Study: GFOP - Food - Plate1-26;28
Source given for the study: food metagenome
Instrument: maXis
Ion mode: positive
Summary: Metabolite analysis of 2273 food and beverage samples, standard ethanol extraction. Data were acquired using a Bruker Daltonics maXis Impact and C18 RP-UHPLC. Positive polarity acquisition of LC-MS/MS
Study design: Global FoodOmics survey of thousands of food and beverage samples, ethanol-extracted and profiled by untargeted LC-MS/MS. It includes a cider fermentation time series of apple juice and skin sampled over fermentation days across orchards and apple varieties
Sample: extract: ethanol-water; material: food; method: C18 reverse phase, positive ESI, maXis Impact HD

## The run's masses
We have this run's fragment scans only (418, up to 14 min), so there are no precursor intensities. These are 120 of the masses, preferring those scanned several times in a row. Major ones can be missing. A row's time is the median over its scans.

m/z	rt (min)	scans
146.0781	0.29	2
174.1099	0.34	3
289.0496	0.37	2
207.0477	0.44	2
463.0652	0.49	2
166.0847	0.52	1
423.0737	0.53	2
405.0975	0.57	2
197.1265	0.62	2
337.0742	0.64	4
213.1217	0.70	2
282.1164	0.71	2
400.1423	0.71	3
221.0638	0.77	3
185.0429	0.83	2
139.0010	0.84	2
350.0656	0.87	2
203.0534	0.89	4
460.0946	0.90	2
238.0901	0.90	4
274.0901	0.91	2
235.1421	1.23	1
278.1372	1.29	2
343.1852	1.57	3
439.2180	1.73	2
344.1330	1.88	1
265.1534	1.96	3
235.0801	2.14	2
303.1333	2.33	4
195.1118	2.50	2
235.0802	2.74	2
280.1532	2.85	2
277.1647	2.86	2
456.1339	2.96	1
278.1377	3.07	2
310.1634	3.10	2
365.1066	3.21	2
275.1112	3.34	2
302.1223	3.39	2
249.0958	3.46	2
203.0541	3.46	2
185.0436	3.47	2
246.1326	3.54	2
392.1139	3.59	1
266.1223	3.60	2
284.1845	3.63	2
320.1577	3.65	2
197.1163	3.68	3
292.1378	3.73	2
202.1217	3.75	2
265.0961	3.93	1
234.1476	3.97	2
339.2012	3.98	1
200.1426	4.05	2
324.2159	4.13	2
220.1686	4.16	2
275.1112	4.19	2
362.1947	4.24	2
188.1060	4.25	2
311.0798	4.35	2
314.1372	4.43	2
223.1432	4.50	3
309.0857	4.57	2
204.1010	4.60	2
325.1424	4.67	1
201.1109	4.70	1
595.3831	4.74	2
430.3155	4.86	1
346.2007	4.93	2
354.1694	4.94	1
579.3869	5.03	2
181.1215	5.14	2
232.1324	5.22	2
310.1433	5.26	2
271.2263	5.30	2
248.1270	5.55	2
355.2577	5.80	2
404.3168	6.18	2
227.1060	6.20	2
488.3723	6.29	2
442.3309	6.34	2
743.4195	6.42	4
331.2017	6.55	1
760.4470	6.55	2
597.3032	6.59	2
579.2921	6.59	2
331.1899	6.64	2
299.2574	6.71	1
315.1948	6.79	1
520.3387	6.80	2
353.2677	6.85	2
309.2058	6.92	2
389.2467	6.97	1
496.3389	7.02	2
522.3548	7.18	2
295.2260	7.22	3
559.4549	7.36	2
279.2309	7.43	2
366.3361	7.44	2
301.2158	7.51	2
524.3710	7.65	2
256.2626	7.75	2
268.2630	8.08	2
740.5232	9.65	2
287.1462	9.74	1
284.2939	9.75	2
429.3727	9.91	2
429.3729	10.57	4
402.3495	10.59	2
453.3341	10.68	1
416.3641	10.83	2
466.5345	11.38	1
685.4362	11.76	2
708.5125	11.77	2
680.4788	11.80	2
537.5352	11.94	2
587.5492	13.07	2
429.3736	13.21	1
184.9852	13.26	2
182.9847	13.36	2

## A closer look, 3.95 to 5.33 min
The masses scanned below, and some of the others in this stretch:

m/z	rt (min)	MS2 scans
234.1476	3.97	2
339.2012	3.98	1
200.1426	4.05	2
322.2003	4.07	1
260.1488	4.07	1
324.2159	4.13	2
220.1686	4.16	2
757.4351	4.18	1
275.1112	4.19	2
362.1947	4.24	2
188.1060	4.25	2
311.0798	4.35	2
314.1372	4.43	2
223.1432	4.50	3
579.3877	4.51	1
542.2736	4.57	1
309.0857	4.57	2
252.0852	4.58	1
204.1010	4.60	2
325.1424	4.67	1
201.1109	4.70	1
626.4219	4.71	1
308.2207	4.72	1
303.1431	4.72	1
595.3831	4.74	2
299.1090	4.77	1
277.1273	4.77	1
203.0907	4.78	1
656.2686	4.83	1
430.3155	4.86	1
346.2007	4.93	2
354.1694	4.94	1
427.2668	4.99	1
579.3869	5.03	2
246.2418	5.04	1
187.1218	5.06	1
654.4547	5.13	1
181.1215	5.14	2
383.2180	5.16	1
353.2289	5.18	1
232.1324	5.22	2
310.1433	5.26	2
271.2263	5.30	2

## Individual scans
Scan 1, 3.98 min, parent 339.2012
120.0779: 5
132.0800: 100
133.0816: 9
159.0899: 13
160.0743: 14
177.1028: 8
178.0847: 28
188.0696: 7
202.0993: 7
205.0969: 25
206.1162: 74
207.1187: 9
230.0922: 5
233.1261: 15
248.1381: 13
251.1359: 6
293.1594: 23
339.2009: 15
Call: Mass differences fit C2H6O to 293.1594, C3H9NO2 to 248.1381. By mass alone: 132.0800 C9H10N+. Ranked ion formulas (unconfirmed): C16H27N4O4+, score 0.18. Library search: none.

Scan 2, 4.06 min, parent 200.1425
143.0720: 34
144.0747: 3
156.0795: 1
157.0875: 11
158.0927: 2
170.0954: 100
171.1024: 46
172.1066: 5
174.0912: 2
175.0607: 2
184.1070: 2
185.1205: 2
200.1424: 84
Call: Likely formula C14H17N ([M+H]+, ion C14H18N+). Class: Quinolines and derivatives.
Peaks: 200.1424 C14H18N+ (precursor); 170.0954 C12H12N+ loss of C2H6; 157.0875 C11H11N+•; 143.0720 C10H9N+•

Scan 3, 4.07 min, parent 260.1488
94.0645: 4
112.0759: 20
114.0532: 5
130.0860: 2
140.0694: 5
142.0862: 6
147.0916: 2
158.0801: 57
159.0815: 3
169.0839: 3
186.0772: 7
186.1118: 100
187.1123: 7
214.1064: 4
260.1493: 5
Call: Likely formula C12H21NO5 ([M+H]+, ion C12H22NO5+). Class: Carboxylic acids and derivatives.
Possible structures for C12H21NO5 [M+H]+ (probability): CCOC(=O)CN1CCC(C(=O)OCC)C(O)C1 (in silico), p=0.07; diethyl (2S)-2-(propanoylamino)pentanedioate, CCOC(=O)CCC(NC(=O)CC)C(=O)OCC, p=0.04; other, p=0.89
Peaks: 260.1493 C12H22NO5+ (precursor); 186.1118 C9H16NO3+ loss of C3H6O2; 158.0801 C7H12NO3+; 142.0862 C7H12NO2+; 140.0694 C7H10NO2+; 112.0759 C6H10NO+

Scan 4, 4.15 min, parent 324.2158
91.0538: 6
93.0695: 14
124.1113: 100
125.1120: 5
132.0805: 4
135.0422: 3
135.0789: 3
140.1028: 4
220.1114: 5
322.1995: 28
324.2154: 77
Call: Likely formula C18H29NO4 ([M+H]+, ion C18H30NO4+).
Possible structures for C18H29NO4 [M+H]+ (probability): CN1C2CCC1CC(OC(=O)C1C(O)C(O)C3CC1C3(C)C)C2, p=0.24; other, p=0.76
Peaks: 324.2154 C18H30NO4+ (precursor); 132.0805 C9H10N+; 124.1113 C8H14N+; 93.0695 C7H9+; 91.0538 C7H7+

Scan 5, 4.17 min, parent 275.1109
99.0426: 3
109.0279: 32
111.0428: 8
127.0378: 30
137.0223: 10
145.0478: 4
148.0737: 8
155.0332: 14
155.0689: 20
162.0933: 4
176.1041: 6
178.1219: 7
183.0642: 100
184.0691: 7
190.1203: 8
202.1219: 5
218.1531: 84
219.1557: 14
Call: Likely formula C12H18O7 ([M+H]+, ion C12H19O7+).
Peaks: 183.0642 C9H11O4+ loss of C3H8O3; 155.0689 C8H11O3+; 155.0332 C7H7O4+; 137.0223 C7H5O3+; 127.0378 C6H7O3+; 111.0428 C6H7O2+; 109.0279 C6H5O2+

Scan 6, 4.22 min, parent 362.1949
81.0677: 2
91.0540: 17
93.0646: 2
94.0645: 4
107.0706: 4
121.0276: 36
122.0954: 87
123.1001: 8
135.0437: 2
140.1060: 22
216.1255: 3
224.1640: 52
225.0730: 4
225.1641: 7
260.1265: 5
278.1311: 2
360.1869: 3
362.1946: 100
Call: Likely formula C20H27NO5 ([M+H]+, ion C20H28NO5+). Class: Benzene and substituted derivatives.
Peaks: 362.1946 C20H28NO5+ (precursor); 260.1265 C15H18NO3+; 224.1640 C13H22NO2+; 140.1060 C8H14NO+; 122.0954 C8H12N+; 121.0276 C7H5O2+; 107.0706 C4H11O3+; 94.0645 C6H8N+; 91.0540 C7H7+

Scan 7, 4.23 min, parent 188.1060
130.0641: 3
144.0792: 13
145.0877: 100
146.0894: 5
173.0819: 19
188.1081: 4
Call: Likely formula C12H13NO ([M+H]+, ion C12H14NO+).
Peaks: 188.1081 C12H14NO+ (precursor); 173.0819 C11H11NO+•; 145.0877 C10H11N+•; 144.0792 C10H10N+ loss of C2H4O

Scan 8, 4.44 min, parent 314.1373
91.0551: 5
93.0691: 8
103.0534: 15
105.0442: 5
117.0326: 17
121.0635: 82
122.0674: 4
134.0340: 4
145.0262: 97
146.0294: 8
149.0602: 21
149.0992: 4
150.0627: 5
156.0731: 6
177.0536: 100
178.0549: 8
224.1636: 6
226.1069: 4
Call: Level 2: feruloyltyramine | C18H19NO4 | [M+H]+ | c1cc(O)ccc1CCNC(=O)C=Cc1ccc(O)c(OC)c1. Class: Phenols.
Peaks: 177.0536 C10H9O3+ feruloyl acylium; 121.0635 C8H9O+ (*CCc1ccc(O)cc1); 117.0326 C8H5O+; 103.0534 C8H7+; 93.0691 C7H9+

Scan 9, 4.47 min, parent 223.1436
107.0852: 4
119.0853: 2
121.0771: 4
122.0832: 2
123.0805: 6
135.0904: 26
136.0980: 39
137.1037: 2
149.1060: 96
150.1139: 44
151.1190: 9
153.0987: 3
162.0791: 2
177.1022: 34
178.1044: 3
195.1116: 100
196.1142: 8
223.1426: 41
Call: Ion formula C12H19N2O2+; adduct and structure open.
Peaks: 223.1426 C12H19N2O2+ (precursor); 195.1116 C10H15N2O2+ loss of C2H4; 177.1022 C10H13N2O+ loss of C2H6O; 150.1139 C9H14N2+•; 149.1060 C9H13N2+ loss of C3H6O2; 136.0980 C8H12N2+•; 135.0904 C8H11N2+ loss of C4H8O2; 123.0805 C8H11O+; 107.0852 C8H11+

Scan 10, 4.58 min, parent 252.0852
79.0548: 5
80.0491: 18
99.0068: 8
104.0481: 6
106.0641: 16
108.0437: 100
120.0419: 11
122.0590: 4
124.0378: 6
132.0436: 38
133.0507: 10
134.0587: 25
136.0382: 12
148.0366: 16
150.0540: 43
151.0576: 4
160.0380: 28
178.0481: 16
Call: Likely formula C12H13NO5 ([M+H]+, ion C12H14NO5+).
Possible structures for C12H13NO5 [M+H]+ (probability): CCOC(=O)CC1C(=O)OCc2ccc(C=O)n21 (in silico), p=0.09; CCOC(=O)C1(C)Oc2ccccc2N(O)C1=O, p=0.04; other, p=0.87
Peaks: 178.0481 C9H8NO3+ loss of C3H6O2; 160.0380 C9H6NO2+ loss of C3H8O3; 150.0540 C8H8NO2+; 136.0382 C7H6NO2+; 134.0587 C8H8NO+; 132.0436 C8H6NO+; 124.0378 C6H6NO2+; 122.0590 C7H8NO+; 108.0437 C6H6NO+; 106.0641 C7H8N+; 104.0481 C7H6N+; 99.0068 C4H3O3+; 80.0491 C5H6N+; 79.0548 C6H7+

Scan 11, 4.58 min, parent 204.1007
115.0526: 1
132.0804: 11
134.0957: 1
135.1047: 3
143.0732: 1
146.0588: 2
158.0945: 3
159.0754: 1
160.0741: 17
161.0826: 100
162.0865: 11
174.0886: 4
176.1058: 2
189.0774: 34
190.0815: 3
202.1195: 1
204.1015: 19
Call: Likely formula C12H13NO2 ([M+H]+, ion C12H14NO2+).
Peaks: 204.1015 C12H14NO2+ (precursor); 189.0774 C11H11NO2+•; 161.0826 C10H11NO+•; 160.0741 C10H10NO+ loss of C2H4O; 132.0804 C9H10N+ loss of C3H4O2

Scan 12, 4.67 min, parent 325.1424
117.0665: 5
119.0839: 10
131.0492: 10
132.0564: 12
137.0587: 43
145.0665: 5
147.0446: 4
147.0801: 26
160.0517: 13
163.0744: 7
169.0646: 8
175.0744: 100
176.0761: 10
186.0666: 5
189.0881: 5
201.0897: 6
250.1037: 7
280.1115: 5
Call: Ion formula C20H21O4+; adduct and structure open.
Possible structures for C20H22O5 [M+H-H2O]+ (probability): COc1cc(C=CCOCC=Cc2ccc(O)c(OC)c2)ccc1O, p=0.10; COc1cc(C2CCc3cc(C=CCO)cc(OC)c3O2)ccc1O, p=0.05; other, p=0.85
Peaks: 201.0897 C13H13O2+; 175.0744 C11H11O2+; 169.0646 C12H9O+; 163.0744 C10H11O2+; 160.0517 C10H8O2+•; 147.0801 C10H11O+; 137.0587 C8H9O2+; 132.0564 C9H8O+•; 131.0492 C9H7O+

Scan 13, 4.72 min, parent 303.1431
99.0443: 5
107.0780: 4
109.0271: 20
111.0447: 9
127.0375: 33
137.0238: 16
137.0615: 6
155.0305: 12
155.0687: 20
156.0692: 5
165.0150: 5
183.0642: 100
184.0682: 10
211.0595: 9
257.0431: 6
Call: Tentative composition C14H23O7+.
Peaks: 183.0642 C9H11O4+; 155.0687 C8H11O3+; 127.0375 C6H7O3+; 109.0271 C6H5O2+; 99.0443 C5H7O2+

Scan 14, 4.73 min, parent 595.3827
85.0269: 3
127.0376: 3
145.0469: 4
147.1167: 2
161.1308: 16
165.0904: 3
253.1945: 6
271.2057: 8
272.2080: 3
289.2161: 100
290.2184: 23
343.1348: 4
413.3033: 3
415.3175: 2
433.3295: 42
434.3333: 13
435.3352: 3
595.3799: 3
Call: Likely formula C33H54O9 ([M+H]+, ion C33H55O9+). Class: Steroids and steroid derivatives.
Peaks: 595.3799 C33H55O9+ (precursor); 433.3295 C27H45O4+; 289.2161 C19H29O2+; 271.2057 C19H27O+; 253.1945 C19H25+; 161.1308 C12H17+

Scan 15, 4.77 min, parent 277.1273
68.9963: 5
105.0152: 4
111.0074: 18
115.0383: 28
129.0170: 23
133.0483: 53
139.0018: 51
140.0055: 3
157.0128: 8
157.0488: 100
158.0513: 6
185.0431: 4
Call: [M+H]+, C12H20O7, CCOC(=O)CC(O)(CC(=O)OCC)C(=O)OCC, Triethyl citrate [level 2] Stereochemistry is not determined. Belongs to Organic acids and derivatives > Carboxylic acids and derivatives.
Peaks: 157.0488 C7H9O4+; 133.0483 C5H9O4+; 129.0170 C5H5O4+; 115.0383 C5H7O3+; 111.0074 C5H3O3+; 68.9963 C3HO2+

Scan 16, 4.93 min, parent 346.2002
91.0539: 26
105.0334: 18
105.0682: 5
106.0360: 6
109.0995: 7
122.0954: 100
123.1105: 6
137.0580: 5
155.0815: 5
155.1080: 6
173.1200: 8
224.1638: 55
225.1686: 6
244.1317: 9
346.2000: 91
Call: Ion formula C20H28NO4+; adduct and structure open. Class: Benzene and substituted derivatives.
Peaks: 346.2000 C20H28NO4+ (precursor); 244.1317 C15H18NO2+; 224.1638 C13H22NO2+; 122.0954 C8H12N+; 105.0334 C7H5O+; 91.0539 C7H7+

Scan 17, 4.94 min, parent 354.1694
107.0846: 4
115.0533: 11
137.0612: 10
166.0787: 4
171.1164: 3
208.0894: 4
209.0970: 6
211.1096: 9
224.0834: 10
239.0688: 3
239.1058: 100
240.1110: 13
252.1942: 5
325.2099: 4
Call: Ion formula C21H24NO4+; adduct and structure open.
Peaks: 239.1058 C16H15O2+; 211.1096 C15H15O+; 115.0533 C9H7+

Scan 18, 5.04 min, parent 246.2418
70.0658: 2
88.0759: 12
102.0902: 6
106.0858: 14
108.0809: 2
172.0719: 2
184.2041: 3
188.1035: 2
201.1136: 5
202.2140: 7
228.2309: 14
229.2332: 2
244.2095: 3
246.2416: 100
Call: Ion formula C14H32NO2+; adduct and structure open.
Peaks: 246.2416 C14H32NO2+ (precursor); 228.2309 C14H30NO+ loss of H2O; 184.2041 C12H26N+ loss of C2H6O2

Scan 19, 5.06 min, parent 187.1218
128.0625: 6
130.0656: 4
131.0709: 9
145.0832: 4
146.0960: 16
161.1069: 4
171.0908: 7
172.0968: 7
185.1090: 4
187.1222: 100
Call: Ion formula C12H15N2+; adduct and structure open.

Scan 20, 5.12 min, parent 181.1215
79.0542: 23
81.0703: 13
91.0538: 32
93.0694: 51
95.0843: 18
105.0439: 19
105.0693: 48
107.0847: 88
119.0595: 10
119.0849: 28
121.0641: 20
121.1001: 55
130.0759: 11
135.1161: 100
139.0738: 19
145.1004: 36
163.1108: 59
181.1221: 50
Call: [M+H]+ of C11H16O2. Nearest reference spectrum Dihydroactinidiolide, C1(=O)C=C2C(C)(C)CCCC2(C)O1; the fit is partial, so an isomer is as likely. Compound class: Organoheterocyclic compounds > Benzofurans.
Peaks: 181.1221 C11H17O2+ (precursor); 163.1108 C11H15O+ loss of H2O; 145.1004 C11H13+ loss of 2 H2O; 139.0738 C8H11O2+ loss of C3H6; 135.1161 C10H15+ loss of CH2O2; 121.1001 C9H13+ loss of C2H4O2; 121.0641 C8H9O+ loss of C3H8O; 119.0849 C9H11+ loss of C2H6O2; 107.0847 C8H11+ loss of C3H6O2; 105.0693 C8H9+ loss of C3H8O2; 95.0843 C7H11+ loss of C4H6O2; 93.0694 C7H9+ loss of C4H8O2; 91.0538 C7H7+ loss of C4H10O2; 81.0703 C6H9+; 79.0542 C6H7+

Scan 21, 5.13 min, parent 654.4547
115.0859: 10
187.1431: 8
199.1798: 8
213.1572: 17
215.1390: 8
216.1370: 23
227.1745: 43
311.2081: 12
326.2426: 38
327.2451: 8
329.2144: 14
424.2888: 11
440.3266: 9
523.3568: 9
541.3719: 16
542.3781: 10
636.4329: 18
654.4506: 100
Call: Likely formula C32H59N7O7 ([M+H]+, ion C32H60N7O7+). Class: Carboxylic acids and derivatives.
Peaks: 654.4506 C32H60N7O7+ (precursor); 541.3719 C31H49N4O4+; 523.3568 C26H47N6O5+; 424.2888 C21H38N5O4+; 329.2144 C10H29N6O6+; 326.2426 C17H32N3O3+; 227.1745 C12H23N2O2+; 216.1370 C14H18NO+; 215.1390 C10H19N2O3+; 199.1798 C11H23N2O+; 187.1431 C9H19N2O2+; 115.0859 C5H11N2O+

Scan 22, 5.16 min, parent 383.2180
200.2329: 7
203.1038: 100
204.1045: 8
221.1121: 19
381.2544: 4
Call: Appears at about the same time as scan 20, and the two masses fit one molecule, C11H16O2, as [M+H]+ there and [2M+Na]+ here. Likely Dihydroactinidiolide, CC1(C)CCCC2(C)OC(=O)C=C12 (C11H16O2, [2M+Na]+). Class: Benzofurans. This ion alone may not settle the call.
Peaks: 203.1038 C11H16NaO2+

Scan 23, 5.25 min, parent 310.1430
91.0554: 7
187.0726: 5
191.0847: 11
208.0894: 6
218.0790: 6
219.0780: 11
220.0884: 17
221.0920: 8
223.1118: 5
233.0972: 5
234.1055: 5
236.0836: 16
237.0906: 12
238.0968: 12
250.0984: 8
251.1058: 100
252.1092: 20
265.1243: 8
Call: Ion formula C19H20NO3+; adduct and structure open.
Peaks: 251.1058 C17H15O2+ loss of C2H5NO; 238.0968 C16H14O2+•; 237.0906 C16H13O2+ loss of C3H7NO; 223.1118 C16H15O+ loss of C3H5NO2; 220.0884 C16H12O+•; 218.0790 C12H12NO3+ loss of C7H8; 191.0847 C15H11+

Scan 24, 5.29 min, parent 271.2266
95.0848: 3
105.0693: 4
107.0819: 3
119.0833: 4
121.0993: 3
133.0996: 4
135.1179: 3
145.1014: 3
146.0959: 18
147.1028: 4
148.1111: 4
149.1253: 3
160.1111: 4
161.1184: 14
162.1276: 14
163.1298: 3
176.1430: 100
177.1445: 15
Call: Tentative composition C16H31O3+. A better scan would help confirm this. Some main peaks are unassigned, so the spectrum may be mixed.

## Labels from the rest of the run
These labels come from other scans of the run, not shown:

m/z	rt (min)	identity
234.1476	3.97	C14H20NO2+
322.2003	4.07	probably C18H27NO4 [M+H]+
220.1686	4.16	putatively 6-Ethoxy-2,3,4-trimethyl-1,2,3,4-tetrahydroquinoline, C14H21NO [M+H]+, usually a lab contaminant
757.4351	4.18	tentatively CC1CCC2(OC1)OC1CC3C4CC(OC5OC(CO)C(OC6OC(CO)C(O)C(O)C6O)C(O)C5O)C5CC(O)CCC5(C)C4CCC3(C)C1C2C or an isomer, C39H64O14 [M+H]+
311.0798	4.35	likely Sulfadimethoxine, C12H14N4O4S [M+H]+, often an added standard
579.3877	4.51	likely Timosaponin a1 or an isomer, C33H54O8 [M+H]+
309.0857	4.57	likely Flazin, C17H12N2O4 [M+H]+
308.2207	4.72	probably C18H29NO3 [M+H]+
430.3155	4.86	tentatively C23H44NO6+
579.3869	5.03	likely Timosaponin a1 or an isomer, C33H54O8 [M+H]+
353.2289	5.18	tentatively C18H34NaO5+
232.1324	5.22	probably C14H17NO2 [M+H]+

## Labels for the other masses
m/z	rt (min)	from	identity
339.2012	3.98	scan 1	unknown
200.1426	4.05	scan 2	probably C14H17N [M+H]+
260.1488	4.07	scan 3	probably C12H21NO5 [M+H]+
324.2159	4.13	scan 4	probably C18H29NO4 [M+H]+
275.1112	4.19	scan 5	probably C12H18O7 [M+H]+
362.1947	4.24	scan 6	probably C20H27NO5 [M+H]+
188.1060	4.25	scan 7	probably C12H13NO [M+H]+
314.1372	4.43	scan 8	putatively feruloyltyramine, C18H19NO4 [M+H]+
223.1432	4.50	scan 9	C12H19N2O2+
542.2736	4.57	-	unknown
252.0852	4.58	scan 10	probably C12H13NO5 [M+H]+
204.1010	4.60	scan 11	probably C12H13NO2 [M+H]+
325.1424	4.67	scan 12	C20H21O4+
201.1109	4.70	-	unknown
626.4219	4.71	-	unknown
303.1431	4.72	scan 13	tentatively C14H23O7+
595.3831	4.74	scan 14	probably C33H54O9 [M+H]+
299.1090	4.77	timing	probably [M+Na]+ of the molecule that gives 277.1273 (putatively Triethyl citrate), usually a lab contaminant
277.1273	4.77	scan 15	putatively Triethyl citrate, C12H20O7 [M+H]+, usually a lab contaminant
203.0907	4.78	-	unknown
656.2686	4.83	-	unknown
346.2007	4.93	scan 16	C20H28NO4+
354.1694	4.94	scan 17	C21H24NO4+
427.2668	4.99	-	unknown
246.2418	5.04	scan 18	C14H32NO2+
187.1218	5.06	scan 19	probably C12H15N2+
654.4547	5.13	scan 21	probably C32H59N7O7 [M+H]+
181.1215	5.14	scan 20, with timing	probably [M+H]+ of the molecule that gives 383.2180 (likely Dihydroactinidiolide)
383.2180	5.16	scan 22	likely Dihydroactinidiolide, C11H16O2 [2M+Na]+
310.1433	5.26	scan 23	C19H20NO3+
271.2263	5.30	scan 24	tentatively C16H31O3+ (the spectrum may be mixed)

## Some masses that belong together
- At 4.77 min, 2 masses probably come from one molecule, putatively Triethyl citrate (C12H20O7), usually a lab contaminant: 277.1273 [M+H]+ and 299.1090 [M+Na]+.
- At 5.16 min, 2 masses probably come from one molecule, likely Dihydroactinidiolide (C11H16O2): 383.2180 [2M+Na]+ and 181.1215 [M+H]+.